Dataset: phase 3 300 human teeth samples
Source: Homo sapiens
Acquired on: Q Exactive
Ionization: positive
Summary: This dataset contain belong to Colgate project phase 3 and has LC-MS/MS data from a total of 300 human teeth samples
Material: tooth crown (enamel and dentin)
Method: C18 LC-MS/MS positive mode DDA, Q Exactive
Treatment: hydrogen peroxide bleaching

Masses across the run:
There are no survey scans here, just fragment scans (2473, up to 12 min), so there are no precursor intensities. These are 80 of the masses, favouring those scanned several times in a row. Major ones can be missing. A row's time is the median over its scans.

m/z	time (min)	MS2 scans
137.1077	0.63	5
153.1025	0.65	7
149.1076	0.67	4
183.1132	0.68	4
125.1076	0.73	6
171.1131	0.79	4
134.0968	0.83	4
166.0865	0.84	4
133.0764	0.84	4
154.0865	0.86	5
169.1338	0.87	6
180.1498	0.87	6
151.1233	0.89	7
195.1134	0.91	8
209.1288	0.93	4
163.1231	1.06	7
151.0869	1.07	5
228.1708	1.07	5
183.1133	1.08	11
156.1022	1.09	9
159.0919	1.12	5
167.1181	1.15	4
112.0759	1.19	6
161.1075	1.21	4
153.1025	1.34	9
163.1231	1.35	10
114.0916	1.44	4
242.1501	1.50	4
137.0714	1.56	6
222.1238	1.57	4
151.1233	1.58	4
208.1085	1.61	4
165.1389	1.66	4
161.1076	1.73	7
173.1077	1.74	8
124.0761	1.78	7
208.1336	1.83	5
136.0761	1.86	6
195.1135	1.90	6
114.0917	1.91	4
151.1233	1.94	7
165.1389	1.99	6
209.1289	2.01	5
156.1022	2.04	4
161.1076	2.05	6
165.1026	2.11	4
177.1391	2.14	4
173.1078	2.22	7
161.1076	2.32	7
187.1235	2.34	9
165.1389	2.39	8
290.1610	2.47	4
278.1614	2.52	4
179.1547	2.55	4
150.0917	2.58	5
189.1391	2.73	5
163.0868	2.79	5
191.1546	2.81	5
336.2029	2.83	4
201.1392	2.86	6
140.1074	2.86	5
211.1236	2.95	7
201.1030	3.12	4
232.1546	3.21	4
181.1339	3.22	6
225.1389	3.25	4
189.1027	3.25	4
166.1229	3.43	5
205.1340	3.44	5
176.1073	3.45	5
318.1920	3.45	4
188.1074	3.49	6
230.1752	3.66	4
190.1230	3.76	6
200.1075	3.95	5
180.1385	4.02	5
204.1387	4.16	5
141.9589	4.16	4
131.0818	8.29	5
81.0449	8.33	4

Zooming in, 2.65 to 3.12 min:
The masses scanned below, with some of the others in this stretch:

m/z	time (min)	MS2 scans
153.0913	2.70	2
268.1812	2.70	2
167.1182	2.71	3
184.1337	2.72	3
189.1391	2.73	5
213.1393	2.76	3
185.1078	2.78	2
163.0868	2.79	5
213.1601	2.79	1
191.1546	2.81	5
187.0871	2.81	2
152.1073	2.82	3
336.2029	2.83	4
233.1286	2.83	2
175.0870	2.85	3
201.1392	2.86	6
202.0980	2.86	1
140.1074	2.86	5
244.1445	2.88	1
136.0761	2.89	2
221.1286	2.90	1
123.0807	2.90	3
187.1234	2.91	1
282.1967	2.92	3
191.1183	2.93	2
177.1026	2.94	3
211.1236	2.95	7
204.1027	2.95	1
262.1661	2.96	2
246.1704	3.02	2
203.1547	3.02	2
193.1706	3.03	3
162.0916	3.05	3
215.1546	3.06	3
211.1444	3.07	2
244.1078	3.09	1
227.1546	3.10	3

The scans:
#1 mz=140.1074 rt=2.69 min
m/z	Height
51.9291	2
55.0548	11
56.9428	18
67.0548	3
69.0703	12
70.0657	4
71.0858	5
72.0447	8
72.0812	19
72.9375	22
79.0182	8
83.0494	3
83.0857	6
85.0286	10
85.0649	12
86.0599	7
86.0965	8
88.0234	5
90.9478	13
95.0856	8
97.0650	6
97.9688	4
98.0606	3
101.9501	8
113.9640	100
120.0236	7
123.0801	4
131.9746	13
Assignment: Ion formula probably C8H14NO+. Some main peaks are unassigned, so the spectrum may be mixed.

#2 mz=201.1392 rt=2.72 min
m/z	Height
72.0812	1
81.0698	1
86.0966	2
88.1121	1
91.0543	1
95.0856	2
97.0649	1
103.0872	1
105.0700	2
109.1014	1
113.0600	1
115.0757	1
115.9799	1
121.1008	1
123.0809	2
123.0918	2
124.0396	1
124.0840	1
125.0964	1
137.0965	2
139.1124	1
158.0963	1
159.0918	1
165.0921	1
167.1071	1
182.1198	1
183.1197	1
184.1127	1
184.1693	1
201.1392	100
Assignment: Ion formula probably C13H17N2+.

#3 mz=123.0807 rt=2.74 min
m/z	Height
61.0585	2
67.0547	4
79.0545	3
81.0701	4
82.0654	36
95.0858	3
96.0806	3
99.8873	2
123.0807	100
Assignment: Likely formula C8H10O ([M+H]+, ion C8H11O+).

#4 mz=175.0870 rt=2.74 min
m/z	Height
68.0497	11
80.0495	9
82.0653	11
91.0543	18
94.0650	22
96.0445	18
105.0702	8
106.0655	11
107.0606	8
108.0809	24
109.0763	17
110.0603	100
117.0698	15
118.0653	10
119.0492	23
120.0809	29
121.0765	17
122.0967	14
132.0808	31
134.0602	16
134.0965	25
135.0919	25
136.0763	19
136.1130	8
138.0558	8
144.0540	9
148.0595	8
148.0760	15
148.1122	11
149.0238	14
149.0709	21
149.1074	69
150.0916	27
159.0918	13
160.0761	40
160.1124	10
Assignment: Ion formula probably C10H11N2O+. Confidence 0.52.
Peaks:
- 68.0497 C4H6N+
- 80.0495 C5H6N+
- 82.0653 C5H8N+
- 91.0543 C7H7+
- 94.0650 C6H8N+
- 96.0445 C5H6NO+
- 105.0702 C8H9+
- 106.0655 C7H8N+
- 107.0606 C6H7N2+
- 108.0809 C7H10N+
- 109.0763 C6H9N2+
- 110.0603 C6H8NO+
- 117.0698 C9H9+
- 118.0653 C8H8N+
- 119.0492 C8H7O+
- 120.0809 C8H10N+
- 121.0765 C7H9N2+
- 132.0808 C9H10N+
- 134.0602 C8H8NO+
- 136.0763 C8H10NO+
- 148.0760 C9H10NO+
- 149.0709 C8H9N2O+

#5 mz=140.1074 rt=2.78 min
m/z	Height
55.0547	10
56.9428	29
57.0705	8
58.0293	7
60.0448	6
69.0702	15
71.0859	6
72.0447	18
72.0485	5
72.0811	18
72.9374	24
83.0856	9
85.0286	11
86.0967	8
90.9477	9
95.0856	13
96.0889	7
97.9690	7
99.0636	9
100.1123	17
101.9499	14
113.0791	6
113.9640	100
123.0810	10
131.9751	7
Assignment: Ion formula probably C8H14NO+. Some main peaks are unassigned, so the spectrum may be mixed.

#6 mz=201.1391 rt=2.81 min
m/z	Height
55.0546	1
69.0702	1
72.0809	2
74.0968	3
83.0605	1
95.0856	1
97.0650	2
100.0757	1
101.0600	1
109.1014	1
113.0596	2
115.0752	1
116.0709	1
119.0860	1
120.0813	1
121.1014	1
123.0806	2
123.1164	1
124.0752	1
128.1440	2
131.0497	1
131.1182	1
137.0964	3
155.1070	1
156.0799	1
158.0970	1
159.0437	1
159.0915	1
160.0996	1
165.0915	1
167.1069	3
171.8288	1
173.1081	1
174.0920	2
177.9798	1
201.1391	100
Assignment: Ion formula probably C13H17N2+. A better scan would help confirm this.

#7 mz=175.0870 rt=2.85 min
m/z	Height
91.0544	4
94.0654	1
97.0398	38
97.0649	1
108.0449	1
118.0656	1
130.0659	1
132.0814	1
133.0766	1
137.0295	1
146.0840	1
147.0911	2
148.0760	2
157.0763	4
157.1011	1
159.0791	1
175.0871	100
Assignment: The ion is C10H11N2O+. Confidence 1.00.
Peaks:
- 91.0544 C7H7+
- 97.0398 C4H5N2O+
- 147.0911 C9H11N2+
- 148.0760 C9H10NO+
- 157.0763 C10H9N2+
- 175.0871 C10H11N2O+ (precursor)

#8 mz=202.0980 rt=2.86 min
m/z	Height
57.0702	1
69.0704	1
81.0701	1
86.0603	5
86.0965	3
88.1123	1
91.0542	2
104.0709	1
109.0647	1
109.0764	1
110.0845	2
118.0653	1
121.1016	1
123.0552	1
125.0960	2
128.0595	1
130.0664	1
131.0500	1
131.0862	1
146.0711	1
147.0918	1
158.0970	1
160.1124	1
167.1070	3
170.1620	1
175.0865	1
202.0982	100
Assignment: Losses from the precursor: HCN to 175.0865. Small ions: 167.1070 C10H15O2+, 158.0970 C11H12N+, 147.0918 C9H11N2+, 131.0862 C10H11+, 125.0960 C8H13O+, 123.0552 C6H7N2O+, 121.1016 C9H13+, 118.0653 C8H8N+, 109.0764 C6H9N2+, 109.0647 C7H9O+, 91.0542 C7H7+, 88.1123 C5H14N+, 86.0965 C5H12N+, 86.0603 C4H8NO+, 81.0701 C6H9+, 69.0704 C5H9+, 57.0702 C4H9+. No confident formula. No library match.

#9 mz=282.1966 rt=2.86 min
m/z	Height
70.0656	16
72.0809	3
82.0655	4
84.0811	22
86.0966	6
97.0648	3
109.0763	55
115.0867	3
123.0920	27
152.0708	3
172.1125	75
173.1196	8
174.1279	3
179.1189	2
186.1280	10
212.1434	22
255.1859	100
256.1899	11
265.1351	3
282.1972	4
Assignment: The ion is C18H24N3+. Confidence 0.96.
Peaks:
- 70.0656 C4H8N+
- 84.0811 C5H10N+
- 86.0966 C5H12N+
- 109.0763 C6H9N2+
- 123.0920 C7H11N2+
- 172.1125 C12H14N+
- 186.1280 C13H16N+
- 212.1434 C15H18N+
- 255.1859 C17H23N2+
- 282.1972 C18H24N3+ (precursor)

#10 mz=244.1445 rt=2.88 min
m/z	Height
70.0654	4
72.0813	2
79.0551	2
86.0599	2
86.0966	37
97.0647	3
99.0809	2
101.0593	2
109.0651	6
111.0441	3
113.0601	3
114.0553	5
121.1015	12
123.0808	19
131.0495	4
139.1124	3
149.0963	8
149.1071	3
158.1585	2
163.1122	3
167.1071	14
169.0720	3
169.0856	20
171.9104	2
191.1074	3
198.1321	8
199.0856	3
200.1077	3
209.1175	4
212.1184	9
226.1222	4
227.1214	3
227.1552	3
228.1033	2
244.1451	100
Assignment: Losses from the precursor: CH4O to 212.1184. Small ions: 167.1071 C10H15O2+, 163.1122 C11H15O+, 149.0963 C10H13O+, 139.1124 C9H15O+, 123.0808 C8H11O+, 121.1015 C9H13+, 109.0651 C7H9O+, 97.0647 C6H9O+, 86.0966 C5H12N+, 86.0599 C4H8NO+, 72.0813 C4H10N+, 70.0654 C4H8N+. No confident formula. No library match.

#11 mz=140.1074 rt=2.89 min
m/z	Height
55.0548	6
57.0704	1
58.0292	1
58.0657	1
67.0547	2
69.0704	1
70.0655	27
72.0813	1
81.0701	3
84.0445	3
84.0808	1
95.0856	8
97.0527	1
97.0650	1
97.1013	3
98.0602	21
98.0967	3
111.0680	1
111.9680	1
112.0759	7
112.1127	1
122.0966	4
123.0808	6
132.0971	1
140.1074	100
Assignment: The ion is C8H14NO+. Confidence 1.00.
Peaks:
- 55.0548 C4H7+
- 67.0547 C5H7+
- 70.0655 C4H8N+
- 81.0701 C6H9+
- 84.0445 C4H6NO+
- 84.0808 C5H10N+
- 95.0856 C7H11+
- 97.1013 C7H13+
- 98.0602 C5H8NO+
- 98.0967 C6H12N+
- 112.0759 C6H10NO+
- 112.1127 C7H14N+
- 122.0966 C8H12N+
- 123.0808 C8H11O+
- 140.1074 C8H14NO+ (precursor)

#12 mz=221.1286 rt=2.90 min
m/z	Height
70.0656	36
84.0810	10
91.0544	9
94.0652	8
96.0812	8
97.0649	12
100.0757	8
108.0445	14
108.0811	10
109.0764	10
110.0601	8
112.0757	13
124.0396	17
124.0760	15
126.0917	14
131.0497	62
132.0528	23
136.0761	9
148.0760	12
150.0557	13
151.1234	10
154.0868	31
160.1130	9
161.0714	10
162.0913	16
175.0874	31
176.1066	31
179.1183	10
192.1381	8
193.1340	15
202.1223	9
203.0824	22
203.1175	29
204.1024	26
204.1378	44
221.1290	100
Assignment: Likely formula C12H16N2O2 ([M+H]+, ion C12H17N2O2+). Confidence 0.85.
Peaks:
- 70.0656 C4H8N+
- 84.0810 C5H10N+
- 91.0544 C7H7+
- 94.0652 C6H8N+
- 96.0812 C6H10N+
- 97.0649 C6H9O+
- 100.0757 C5H10NO+
- 108.0445 C6H6NO+
- 108.0811 C7H10N+
- 109.0764 C6H9N2+
- 110.0601 C6H8NO+
- 112.0757 C6H10NO+
- 124.0396 C6H6NO2+
- 124.0760 C7H10NO+
- 126.0917 C7H12NO+
- 131.0497 C9H7O+
- 136.0761 C8H10NO+
- 148.0760 C9H10NO+
- 150.0557 C8H8NO2+
- 151.1234 C9H15N2+
- 154.0868 C8H12NO2+
- 160.1130 C11H14N+
- 161.0714 C9H9N2O+
- 162.0913 C10H12NO+
- 175.0874 C10H11N2O+
- 176.1066 C11H14NO+
- 179.1183 C10H15N2O+
- 193.1340 C11H17N2O+
- 203.1175 C12H15N2O+
- 204.1024 C12H14NO2+
- 221.1290 C12H17N2O2+ (precursor)

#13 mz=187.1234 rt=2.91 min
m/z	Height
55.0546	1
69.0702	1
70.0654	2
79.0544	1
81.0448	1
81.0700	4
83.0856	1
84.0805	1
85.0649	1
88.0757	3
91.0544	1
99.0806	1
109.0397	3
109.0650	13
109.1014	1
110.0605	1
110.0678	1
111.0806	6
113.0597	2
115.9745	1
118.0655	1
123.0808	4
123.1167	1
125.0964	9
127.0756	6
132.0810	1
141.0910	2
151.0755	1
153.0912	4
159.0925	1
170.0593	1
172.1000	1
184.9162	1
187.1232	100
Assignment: Ion formula probably C12H15N2+. A better scan would help confirm this.

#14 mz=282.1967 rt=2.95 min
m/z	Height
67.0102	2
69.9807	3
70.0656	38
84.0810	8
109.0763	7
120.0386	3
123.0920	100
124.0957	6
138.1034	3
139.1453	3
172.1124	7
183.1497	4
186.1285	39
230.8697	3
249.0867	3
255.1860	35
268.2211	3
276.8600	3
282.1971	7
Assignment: The ion is C18H24N3+. Confidence 0.96.
Peaks:
- 70.0656 C4H8N+
- 84.0810 C5H10N+
- 109.0763 C6H9N2+
- 123.0920 C7H11N2+
- 172.1124 C12H14N+
- 186.1285 C13H16N+
- 255.1860 C17H23N2+
- 282.1971 C18H24N3+ (precursor)

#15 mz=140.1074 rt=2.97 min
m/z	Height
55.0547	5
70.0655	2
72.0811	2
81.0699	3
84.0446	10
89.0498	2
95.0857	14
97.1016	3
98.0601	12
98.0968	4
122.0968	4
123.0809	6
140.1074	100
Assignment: The ion is C8H14NO+. Confidence 0.98.
Peaks:
- 55.0547 C4H7+
- 70.0655 C4H8N+
- 72.0811 C4H10N+
- 81.0699 C6H9+
- 84.0446 C4H6NO+
- 95.0857 C7H11+
- 97.1016 C7H13+
- 98.0601 C5H8NO+
- 98.0968 C6H12N+
- 122.0968 C8H12N+
- 123.0809 C8H11O+
- 140.1074 C8H14NO+ (precursor)

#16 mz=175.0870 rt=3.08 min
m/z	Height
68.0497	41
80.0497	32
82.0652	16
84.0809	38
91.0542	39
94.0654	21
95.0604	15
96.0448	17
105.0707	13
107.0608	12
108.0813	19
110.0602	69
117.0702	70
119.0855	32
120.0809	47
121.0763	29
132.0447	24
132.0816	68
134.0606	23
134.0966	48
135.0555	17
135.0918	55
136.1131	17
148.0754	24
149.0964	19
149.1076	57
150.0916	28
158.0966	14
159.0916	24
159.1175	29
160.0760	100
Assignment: Ion formula probably C10H11N2O+. Confidence 0.86.
Peaks:
- 68.0497 C4H6N+
- 80.0497 C5H6N+
- 82.0652 C5H8N+
- 91.0542 C7H7+
- 94.0654 C6H8N+
- 95.0604 C5H7N2+
- 96.0448 C5H6NO+
- 105.0707 C8H9+
- 107.0608 C6H7N2+
- 108.0813 C7H10N+
- 110.0602 C6H8NO+
- 117.0702 C9H9+
- 119.0855 C9H11+
- 120.0809 C8H10N+
- 121.0763 C7H9N2+
- 132.0447 C8H6NO+
- 132.0816 C9H10N+
- 134.0606 C8H8NO+
- 135.0555 C7H7N2O+
- 148.0754 C9H10NO+

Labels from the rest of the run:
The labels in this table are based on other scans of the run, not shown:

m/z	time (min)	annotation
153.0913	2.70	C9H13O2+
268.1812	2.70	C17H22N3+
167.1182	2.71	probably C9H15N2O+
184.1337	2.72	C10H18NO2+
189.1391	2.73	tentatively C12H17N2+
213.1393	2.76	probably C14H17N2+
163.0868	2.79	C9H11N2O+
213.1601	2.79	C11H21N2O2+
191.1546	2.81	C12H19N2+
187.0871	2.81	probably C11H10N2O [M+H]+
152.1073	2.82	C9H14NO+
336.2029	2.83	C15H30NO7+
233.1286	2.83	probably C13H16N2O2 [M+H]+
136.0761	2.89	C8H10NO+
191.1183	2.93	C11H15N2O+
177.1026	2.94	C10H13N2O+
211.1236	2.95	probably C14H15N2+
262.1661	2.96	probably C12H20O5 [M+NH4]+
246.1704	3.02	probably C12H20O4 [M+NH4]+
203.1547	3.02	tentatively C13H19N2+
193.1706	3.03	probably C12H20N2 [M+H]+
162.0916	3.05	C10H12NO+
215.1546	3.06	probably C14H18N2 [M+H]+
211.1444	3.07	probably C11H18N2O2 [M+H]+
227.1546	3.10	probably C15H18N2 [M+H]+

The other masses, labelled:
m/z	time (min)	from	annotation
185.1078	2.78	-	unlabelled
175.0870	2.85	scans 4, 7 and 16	tentatively C10H11N2O+
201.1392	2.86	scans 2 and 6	tentatively C13H17N2+
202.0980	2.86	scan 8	unlabelled
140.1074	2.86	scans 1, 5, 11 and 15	tentatively C8H14NO+ (the spectrum may be mixed)
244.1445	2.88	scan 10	unlabelled
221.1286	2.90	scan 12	probably C12H16N2O2 [M+H]+
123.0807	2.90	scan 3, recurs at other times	probably C8H10O [M+H]+ (perhaps background, or a peak's tail)
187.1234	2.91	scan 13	tentatively C12H15N2+
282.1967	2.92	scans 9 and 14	C18H24N3+
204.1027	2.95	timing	probably [M+H-NH3]+ of the molecule that gives 221.1286 (C12H16N2O2)
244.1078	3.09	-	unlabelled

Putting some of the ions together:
- At 2.90 min, 2 masses probably come from one molecule, C12H16N2O2: 221.1286 [M+H]+ and 204.1027 [M+H-NH3]+.